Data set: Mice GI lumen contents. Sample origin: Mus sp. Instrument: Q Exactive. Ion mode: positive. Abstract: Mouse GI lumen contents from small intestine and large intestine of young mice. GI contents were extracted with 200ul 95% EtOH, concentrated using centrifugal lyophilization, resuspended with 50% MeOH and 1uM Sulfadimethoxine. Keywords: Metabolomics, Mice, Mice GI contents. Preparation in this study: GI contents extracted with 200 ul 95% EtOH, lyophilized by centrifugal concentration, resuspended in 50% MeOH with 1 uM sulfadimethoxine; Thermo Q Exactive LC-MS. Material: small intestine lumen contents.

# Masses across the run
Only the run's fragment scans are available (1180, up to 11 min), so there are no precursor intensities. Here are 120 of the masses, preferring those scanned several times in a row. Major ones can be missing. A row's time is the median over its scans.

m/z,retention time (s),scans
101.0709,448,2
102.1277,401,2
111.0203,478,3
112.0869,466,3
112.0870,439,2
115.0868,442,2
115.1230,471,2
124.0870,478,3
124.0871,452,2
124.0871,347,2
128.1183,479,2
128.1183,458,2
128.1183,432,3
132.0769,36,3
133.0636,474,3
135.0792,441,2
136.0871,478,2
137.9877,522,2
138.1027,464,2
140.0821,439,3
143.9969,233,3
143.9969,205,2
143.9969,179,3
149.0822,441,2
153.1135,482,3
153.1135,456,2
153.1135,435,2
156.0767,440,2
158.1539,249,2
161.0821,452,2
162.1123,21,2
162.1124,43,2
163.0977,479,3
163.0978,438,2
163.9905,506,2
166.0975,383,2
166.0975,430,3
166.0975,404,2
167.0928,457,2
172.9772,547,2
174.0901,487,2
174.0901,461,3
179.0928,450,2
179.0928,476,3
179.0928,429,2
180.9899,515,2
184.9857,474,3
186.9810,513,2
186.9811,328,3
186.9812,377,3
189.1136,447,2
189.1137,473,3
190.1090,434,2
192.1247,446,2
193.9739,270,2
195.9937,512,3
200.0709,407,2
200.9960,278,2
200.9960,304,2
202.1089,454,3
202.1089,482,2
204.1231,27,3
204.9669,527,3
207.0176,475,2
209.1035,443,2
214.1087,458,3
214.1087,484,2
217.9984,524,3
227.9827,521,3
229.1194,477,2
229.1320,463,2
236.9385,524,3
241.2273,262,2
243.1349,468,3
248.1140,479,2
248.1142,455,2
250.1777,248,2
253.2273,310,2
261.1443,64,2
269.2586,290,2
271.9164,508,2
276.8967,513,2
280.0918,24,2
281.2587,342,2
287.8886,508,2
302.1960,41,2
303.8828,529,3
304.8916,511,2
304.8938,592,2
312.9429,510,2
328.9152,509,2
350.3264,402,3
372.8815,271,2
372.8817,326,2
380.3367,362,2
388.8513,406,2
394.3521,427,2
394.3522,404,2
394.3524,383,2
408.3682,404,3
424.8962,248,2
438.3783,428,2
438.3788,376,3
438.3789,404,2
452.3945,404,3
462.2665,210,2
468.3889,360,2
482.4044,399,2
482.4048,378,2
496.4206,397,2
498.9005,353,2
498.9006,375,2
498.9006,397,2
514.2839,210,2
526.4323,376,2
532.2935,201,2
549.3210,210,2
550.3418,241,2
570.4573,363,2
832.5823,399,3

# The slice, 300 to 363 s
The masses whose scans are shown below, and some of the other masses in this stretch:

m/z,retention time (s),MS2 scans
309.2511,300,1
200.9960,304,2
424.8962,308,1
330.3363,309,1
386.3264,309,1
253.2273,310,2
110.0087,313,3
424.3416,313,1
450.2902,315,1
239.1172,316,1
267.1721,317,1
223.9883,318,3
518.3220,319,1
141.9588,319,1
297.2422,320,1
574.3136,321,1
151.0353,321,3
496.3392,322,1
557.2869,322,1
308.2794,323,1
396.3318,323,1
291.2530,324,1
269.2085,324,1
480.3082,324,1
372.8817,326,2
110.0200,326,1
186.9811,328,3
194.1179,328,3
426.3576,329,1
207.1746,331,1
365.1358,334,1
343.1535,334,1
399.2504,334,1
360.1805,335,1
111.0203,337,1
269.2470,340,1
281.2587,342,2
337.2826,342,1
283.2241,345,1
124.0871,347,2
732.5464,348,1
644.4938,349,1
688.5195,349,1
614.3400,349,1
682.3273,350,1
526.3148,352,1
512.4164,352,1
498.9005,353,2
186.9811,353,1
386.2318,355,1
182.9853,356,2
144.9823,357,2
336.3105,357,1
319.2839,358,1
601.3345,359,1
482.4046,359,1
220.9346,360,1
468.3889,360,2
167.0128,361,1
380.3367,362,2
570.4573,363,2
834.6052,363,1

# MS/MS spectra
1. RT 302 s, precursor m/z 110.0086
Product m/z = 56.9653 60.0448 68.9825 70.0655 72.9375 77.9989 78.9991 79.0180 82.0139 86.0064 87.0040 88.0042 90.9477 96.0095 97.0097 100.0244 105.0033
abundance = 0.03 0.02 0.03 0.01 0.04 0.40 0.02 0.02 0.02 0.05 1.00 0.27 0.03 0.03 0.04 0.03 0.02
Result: Reads as magnesium adduct ion (MgC3H4NO2+).

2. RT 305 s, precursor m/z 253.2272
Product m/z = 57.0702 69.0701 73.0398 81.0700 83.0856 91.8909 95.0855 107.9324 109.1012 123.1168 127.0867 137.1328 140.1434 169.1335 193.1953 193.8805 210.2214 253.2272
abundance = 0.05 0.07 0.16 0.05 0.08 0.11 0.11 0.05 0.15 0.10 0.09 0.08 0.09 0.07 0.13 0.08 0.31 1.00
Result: Precursor loses HNCO to 210.2214. Ion formula probably C15H29N2O+.

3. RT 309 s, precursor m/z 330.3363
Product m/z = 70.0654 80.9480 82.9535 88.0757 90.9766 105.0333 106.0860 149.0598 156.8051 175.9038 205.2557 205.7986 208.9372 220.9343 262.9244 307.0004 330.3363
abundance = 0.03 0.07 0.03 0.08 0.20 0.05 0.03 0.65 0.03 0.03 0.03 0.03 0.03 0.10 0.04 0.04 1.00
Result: The ion is C20H44NO2+. This scan alone may not settle the call.

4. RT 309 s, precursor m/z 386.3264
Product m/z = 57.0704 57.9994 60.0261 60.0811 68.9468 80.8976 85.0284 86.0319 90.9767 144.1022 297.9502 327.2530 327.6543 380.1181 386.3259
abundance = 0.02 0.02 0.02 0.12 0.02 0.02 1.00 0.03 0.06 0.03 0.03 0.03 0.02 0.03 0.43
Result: acylcarnitine; CAR 15:0; C22H43NO4; [M+H]+.

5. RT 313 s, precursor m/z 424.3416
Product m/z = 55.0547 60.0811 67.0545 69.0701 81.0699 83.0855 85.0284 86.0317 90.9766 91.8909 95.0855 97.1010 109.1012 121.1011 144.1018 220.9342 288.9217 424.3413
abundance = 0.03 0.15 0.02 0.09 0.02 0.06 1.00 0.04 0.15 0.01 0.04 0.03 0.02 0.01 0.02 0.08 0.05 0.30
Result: The ion is C25H46NO4+. Likely class: Fatty Acyls.

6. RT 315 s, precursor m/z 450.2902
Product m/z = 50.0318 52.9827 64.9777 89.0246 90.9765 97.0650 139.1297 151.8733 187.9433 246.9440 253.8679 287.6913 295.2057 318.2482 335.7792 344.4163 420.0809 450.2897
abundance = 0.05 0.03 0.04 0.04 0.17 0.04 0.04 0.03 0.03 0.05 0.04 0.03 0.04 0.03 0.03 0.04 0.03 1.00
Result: Precursor loses C5H8O4 to 318.2482. Fragments with one fitting formula: 97.0650 C6H9O+. Formula: undetermined. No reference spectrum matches.

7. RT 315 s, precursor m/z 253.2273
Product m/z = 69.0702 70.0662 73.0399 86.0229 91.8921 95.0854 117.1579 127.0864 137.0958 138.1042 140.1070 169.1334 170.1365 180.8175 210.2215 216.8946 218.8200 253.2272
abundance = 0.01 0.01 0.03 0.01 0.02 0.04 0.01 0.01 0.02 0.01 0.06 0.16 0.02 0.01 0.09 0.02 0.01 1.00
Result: The ion is C15H29N2O+.

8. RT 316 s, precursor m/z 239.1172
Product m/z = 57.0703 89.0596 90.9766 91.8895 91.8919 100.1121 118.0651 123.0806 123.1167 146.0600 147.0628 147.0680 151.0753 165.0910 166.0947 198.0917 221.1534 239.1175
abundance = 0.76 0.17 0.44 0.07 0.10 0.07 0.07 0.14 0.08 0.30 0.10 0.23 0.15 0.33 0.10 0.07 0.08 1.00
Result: Ion formula probably C15H15N2O+. May be an in-source fragment.

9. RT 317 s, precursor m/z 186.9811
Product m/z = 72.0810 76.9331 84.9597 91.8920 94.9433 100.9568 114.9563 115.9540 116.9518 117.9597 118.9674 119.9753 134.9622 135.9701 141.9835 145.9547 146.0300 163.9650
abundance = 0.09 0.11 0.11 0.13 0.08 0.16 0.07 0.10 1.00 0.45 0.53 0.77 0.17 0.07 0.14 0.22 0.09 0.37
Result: Reads as inorganic or metal-containing ion.

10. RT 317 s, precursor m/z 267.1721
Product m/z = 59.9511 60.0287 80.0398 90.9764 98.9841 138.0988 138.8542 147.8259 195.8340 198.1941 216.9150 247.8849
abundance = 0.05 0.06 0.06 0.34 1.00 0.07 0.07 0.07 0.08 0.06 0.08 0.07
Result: Ion C12H28O4P+, likely [M+H]+ of C12H27O4P; structure open. Likely class: Organic phosphoric acids and derivatives.
Chance of each structure for C12H27O4P [M+H]+: 13% Tributyl phosphate, CCCCOP(=O)(OCCCC)OCCCC; 7% Triisobutyl phosphate, CC(C)COP(=O)(OCC(C)C)OCC(C)C; 80% not listed

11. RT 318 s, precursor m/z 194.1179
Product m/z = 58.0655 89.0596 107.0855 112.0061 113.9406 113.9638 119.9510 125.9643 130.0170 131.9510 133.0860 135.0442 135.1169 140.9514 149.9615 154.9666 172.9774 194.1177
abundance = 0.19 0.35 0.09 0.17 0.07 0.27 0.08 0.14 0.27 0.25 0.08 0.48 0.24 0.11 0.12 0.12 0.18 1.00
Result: Precursor loses C3H9N to 135.0442. The ion is C11H16NO2+. This scan alone may not settle the call.

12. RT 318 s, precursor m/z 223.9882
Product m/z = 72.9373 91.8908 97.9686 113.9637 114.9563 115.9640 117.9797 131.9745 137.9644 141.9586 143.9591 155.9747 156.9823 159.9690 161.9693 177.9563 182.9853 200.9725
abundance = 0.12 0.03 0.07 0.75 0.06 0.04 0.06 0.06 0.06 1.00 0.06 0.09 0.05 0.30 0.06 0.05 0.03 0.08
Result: Reads as inorganic or metal-containing ion.

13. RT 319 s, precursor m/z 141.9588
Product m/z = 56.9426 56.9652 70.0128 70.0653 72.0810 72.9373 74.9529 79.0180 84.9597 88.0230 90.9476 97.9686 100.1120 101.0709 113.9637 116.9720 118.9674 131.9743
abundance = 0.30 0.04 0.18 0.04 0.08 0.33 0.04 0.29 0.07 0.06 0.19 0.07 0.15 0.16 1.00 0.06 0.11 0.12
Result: Reads as inorganic or metal-containing ion.

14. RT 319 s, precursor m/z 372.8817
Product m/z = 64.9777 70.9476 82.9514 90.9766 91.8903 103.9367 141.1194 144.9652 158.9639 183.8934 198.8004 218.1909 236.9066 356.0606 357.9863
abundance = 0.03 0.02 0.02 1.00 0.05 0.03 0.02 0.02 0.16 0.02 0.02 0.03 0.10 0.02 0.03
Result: Reads as inorganic or metal-containing ion.

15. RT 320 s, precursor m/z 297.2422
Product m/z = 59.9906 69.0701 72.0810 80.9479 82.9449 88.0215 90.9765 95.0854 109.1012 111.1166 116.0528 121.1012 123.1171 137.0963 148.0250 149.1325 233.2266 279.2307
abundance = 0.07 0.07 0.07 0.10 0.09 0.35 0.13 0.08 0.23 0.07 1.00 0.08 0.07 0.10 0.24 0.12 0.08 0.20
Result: Precursor loses H2O to 279.2307. The ion is C18H33O3+. Much of the strong signal is not assigned to this ion.

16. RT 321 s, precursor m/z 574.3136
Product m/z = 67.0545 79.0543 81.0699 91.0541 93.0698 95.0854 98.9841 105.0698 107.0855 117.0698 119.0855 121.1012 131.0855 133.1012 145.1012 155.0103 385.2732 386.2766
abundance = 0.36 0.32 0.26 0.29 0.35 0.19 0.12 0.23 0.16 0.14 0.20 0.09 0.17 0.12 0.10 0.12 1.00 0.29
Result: Tentatively the lipid LPG 22:6 (C28H45O9P, [M+NH4]+).

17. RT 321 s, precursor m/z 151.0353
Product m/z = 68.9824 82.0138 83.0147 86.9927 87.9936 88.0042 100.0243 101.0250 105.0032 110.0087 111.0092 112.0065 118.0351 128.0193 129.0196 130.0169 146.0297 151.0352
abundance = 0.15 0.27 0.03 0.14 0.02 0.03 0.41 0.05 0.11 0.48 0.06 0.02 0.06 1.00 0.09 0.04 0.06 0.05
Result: Reads as magnesium adduct ion (MgC5H7N2O2+).

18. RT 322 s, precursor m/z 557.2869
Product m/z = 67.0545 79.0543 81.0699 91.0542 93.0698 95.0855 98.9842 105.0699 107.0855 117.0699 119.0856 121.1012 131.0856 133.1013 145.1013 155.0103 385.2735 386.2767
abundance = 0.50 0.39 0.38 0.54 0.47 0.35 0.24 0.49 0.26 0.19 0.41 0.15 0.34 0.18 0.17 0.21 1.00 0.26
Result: Elutes with scan 16, and together they fit one molecule, C28H45O9P, as [M+NH4]+ there and [M+H]+ here. Tentatively the lipid LPG 22:6 (C28H45O9P, [M+H]+).

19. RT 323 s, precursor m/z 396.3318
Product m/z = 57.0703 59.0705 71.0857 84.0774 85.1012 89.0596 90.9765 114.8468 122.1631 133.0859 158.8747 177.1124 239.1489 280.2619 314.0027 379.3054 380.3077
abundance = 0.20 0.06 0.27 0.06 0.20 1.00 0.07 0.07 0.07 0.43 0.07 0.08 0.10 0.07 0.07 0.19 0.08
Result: Precursor loses NH3 to 379.3054. [M+NH4]+ of C20H42O6; a weak lead is 2-[2-[2-[2-(2-decoxyethoxy)ethoxy]ethoxy]ethoxy]ethanol, CCCCCCCCCCOCCOCCOCCOCCOCCO or something close to it. Likely class: Organooxygen compounds.

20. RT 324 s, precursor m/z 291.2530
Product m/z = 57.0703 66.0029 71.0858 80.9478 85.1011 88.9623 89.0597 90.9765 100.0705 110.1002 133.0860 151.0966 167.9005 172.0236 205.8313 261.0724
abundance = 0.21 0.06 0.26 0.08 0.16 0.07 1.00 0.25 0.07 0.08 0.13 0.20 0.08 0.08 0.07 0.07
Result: [M+H]+ of C16H34O4; probably 2-[2-(2-decoxyethoxy)ethoxy]ethanol, CCCCCCCCCCOCCOCCOCCO or a near isomer. Likely class: Organooxygen compounds.

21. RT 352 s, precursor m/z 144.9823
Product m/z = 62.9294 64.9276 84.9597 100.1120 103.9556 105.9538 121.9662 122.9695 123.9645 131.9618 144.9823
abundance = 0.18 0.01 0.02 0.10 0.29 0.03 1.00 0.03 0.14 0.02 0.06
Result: Reads as inorganic or metal-containing ion.

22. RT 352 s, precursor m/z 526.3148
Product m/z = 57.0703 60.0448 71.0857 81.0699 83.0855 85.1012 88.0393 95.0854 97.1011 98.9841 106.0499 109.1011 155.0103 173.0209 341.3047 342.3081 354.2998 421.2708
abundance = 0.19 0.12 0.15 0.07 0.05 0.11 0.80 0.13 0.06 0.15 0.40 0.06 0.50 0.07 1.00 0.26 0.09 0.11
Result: Tentatively the lipid LPS 18:0 (C24H48NO9P, [M+H]+).

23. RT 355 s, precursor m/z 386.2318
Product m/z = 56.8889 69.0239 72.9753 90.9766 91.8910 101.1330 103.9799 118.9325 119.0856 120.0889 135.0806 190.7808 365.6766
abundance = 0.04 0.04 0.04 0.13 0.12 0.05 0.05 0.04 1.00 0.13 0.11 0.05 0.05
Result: Fragments with one fitting formula: 135.0806 C9H11O+, 119.0856 C9H11+. Candidate ion formulas, none certain: C23H32NO4+ 0.22. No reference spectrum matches.

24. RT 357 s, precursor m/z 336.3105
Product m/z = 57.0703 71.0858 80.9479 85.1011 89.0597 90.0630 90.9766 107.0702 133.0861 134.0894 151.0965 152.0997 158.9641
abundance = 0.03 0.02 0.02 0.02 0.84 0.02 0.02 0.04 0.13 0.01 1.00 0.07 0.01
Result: [M+NH4]+ of C18H38O4; probably Triethylene Glycol Monododecyl Ether, CCCCCCCCCCCCOCCOCCOCCO or a near isomer. Likely class: Organooxygen compounds.

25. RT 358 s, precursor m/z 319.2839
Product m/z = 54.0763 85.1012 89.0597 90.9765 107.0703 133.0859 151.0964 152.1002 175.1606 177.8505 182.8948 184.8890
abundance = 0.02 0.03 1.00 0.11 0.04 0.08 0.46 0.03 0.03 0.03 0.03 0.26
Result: Comes out with scan 24, and together they fit one molecule, C18H38O4, as [M+NH4]+ there and [M+H]+ here. [M+H]+ of C18H38O4; probably Triethylene Glycol Monododecyl Ether, CCCCCCCCCCCCOCCOCCOCCO or a near isomer. Likely class: Organooxygen compounds.

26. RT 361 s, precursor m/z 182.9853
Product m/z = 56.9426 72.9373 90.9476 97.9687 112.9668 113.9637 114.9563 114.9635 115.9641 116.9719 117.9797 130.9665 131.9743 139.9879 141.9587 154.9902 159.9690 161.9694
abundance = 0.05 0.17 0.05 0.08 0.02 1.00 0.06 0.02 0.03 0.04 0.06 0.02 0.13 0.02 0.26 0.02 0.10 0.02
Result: Reads as inorganic or metal-containing ion.

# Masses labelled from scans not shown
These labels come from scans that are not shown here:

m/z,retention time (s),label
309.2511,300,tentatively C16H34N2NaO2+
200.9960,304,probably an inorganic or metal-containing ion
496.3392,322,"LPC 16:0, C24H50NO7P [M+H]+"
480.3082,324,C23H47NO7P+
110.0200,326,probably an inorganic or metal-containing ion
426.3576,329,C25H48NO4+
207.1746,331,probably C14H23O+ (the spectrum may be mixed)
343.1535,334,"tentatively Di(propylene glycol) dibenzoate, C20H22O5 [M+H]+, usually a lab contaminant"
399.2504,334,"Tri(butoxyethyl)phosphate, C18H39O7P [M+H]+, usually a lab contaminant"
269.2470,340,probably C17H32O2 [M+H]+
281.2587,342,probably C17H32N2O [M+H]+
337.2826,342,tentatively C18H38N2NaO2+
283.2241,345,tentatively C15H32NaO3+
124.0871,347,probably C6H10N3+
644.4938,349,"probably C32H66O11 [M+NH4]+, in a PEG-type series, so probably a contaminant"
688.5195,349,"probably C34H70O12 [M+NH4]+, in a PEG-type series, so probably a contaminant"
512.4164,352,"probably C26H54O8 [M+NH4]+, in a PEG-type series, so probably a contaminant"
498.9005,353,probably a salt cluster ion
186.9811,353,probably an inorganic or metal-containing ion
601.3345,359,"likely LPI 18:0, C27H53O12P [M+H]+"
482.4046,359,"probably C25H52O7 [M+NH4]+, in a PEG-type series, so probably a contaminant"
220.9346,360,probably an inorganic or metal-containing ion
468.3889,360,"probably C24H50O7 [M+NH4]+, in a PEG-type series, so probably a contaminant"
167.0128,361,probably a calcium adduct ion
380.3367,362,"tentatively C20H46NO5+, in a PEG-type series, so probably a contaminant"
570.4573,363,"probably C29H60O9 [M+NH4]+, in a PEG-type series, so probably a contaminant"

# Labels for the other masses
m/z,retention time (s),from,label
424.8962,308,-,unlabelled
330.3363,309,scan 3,probably C20H44NO2+
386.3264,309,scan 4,"CAR 15:0, C22H43NO4 [M+H]+"
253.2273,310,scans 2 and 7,tentatively C15H29N2O+
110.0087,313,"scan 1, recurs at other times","probably a magnesium adduct ion (perhaps background, or a peak's tail)"
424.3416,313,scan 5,C25H46NO4+
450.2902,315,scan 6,unlabelled
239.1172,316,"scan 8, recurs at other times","tentatively C15H15N2O+ (perhaps background, or a peak's tail)"
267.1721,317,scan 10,probably C12H27O4P [M+H]+
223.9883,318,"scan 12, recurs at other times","probably an inorganic or metal-containing ion (perhaps background, or a peak's tail)"
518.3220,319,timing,probably [M+Na]+ of the molecule that gives 496.3392 (LPC 16:0)
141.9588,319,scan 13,probably an inorganic or metal-containing ion
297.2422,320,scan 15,probably C18H33O3+ (the spectrum may be mixed)
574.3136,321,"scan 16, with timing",probably [M+NH4]+ of the molecule that gives 557.2869 (tentatively LPG 22:6)
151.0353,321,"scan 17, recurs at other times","probably a magnesium adduct ion (perhaps background, or a peak's tail)"
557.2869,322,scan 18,"tentatively LPG 22:6, C28H45O9P [M+H]+"
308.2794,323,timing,"probably [M+NH4]+ of the molecule that gives 291.2530 (likely 2-[2-(2-decoxyethoxy)ethoxy]ethanol or an isomer), usually a lab contaminant"
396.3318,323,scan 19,"tentatively 2-[2-[2-[2-(2-decoxyethoxy)ethoxy]ethoxy]ethoxy]ethanol or an isomer, C20H42O6 [M+NH4]+, usually a lab contaminant"
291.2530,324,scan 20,"likely 2-[2-(2-decoxyethoxy)ethoxy]ethanol or an isomer, C16H34O4 [M+H]+, usually a lab contaminant"
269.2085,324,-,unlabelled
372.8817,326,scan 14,probably an inorganic or metal-containing ion
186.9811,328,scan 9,probably an inorganic or metal-containing ion
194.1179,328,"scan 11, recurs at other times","probably C11H16NO2+ (perhaps background, or a peak's tail)"
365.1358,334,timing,"probably [M+Na]+ of the molecule that gives 343.1535 (tentatively Di(propylene glycol) dibenzoate), usually a lab contaminant"
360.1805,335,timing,"probably [M+NH4]+ of the molecule that gives 343.1535 (tentatively Di(propylene glycol) dibenzoate), usually a lab contaminant"
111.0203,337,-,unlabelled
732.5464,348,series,"likely a PEG-type polymer or detergent, in a series with steps of C2H4O"
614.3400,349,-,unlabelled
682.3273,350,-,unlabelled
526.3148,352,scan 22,"tentatively LPS 18:0, C24H48NO9P [M+H]+"
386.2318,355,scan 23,unlabelled
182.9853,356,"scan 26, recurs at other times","probably an inorganic or metal-containing ion (perhaps background, or a peak's tail)"
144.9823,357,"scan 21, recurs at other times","probably an inorganic or metal-containing ion (perhaps background, or a peak's tail)"
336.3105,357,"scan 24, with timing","probably [M+NH4]+ of the molecule that gives 319.2839 (likely Triethylene Glycol Monododecyl Ether or an isomer), usually a lab contaminant"
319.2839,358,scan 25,"likely Triethylene Glycol Monododecyl Ether or an isomer, C18H38O4 [M+H]+, usually a lab contaminant"
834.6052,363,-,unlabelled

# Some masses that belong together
- At 322 s, 2 masses probably come from one molecule, LPC 16:0 (C24H50NO7P): 496.3392 [M+H]+ and 518.3220 [M+Na]+.
- At 322 s, 2 masses probably come from one molecule, tentatively LPG 22:6 (C28H45O9P): 557.2869 [M+H]+ and 574.3136 [M+NH4]+.
- At 324 s, 2 masses probably come from one molecule, likely 2-[2-(2-decoxyethoxy)ethoxy]ethanol or an isomer (C16H34O4), usually a lab contaminant: 291.2530 [M+H]+ and 308.2794 [M+NH4]+.
- At 334 s, 3 masses probably come from one molecule, tentatively Di(propylene glycol) dibenzoate (C20H22O5), usually a lab contaminant: 343.1535 [M+H]+, 365.1358 [M+Na]+ and 360.1805 [M+NH4]+.
- At 358 s, 2 masses probably come from one molecule, likely Triethylene Glycol Monododecyl Ether or an isomer (C18H38O4), usually a lab contaminant: 319.2839 [M+H]+ and 336.3105 [M+NH4]+.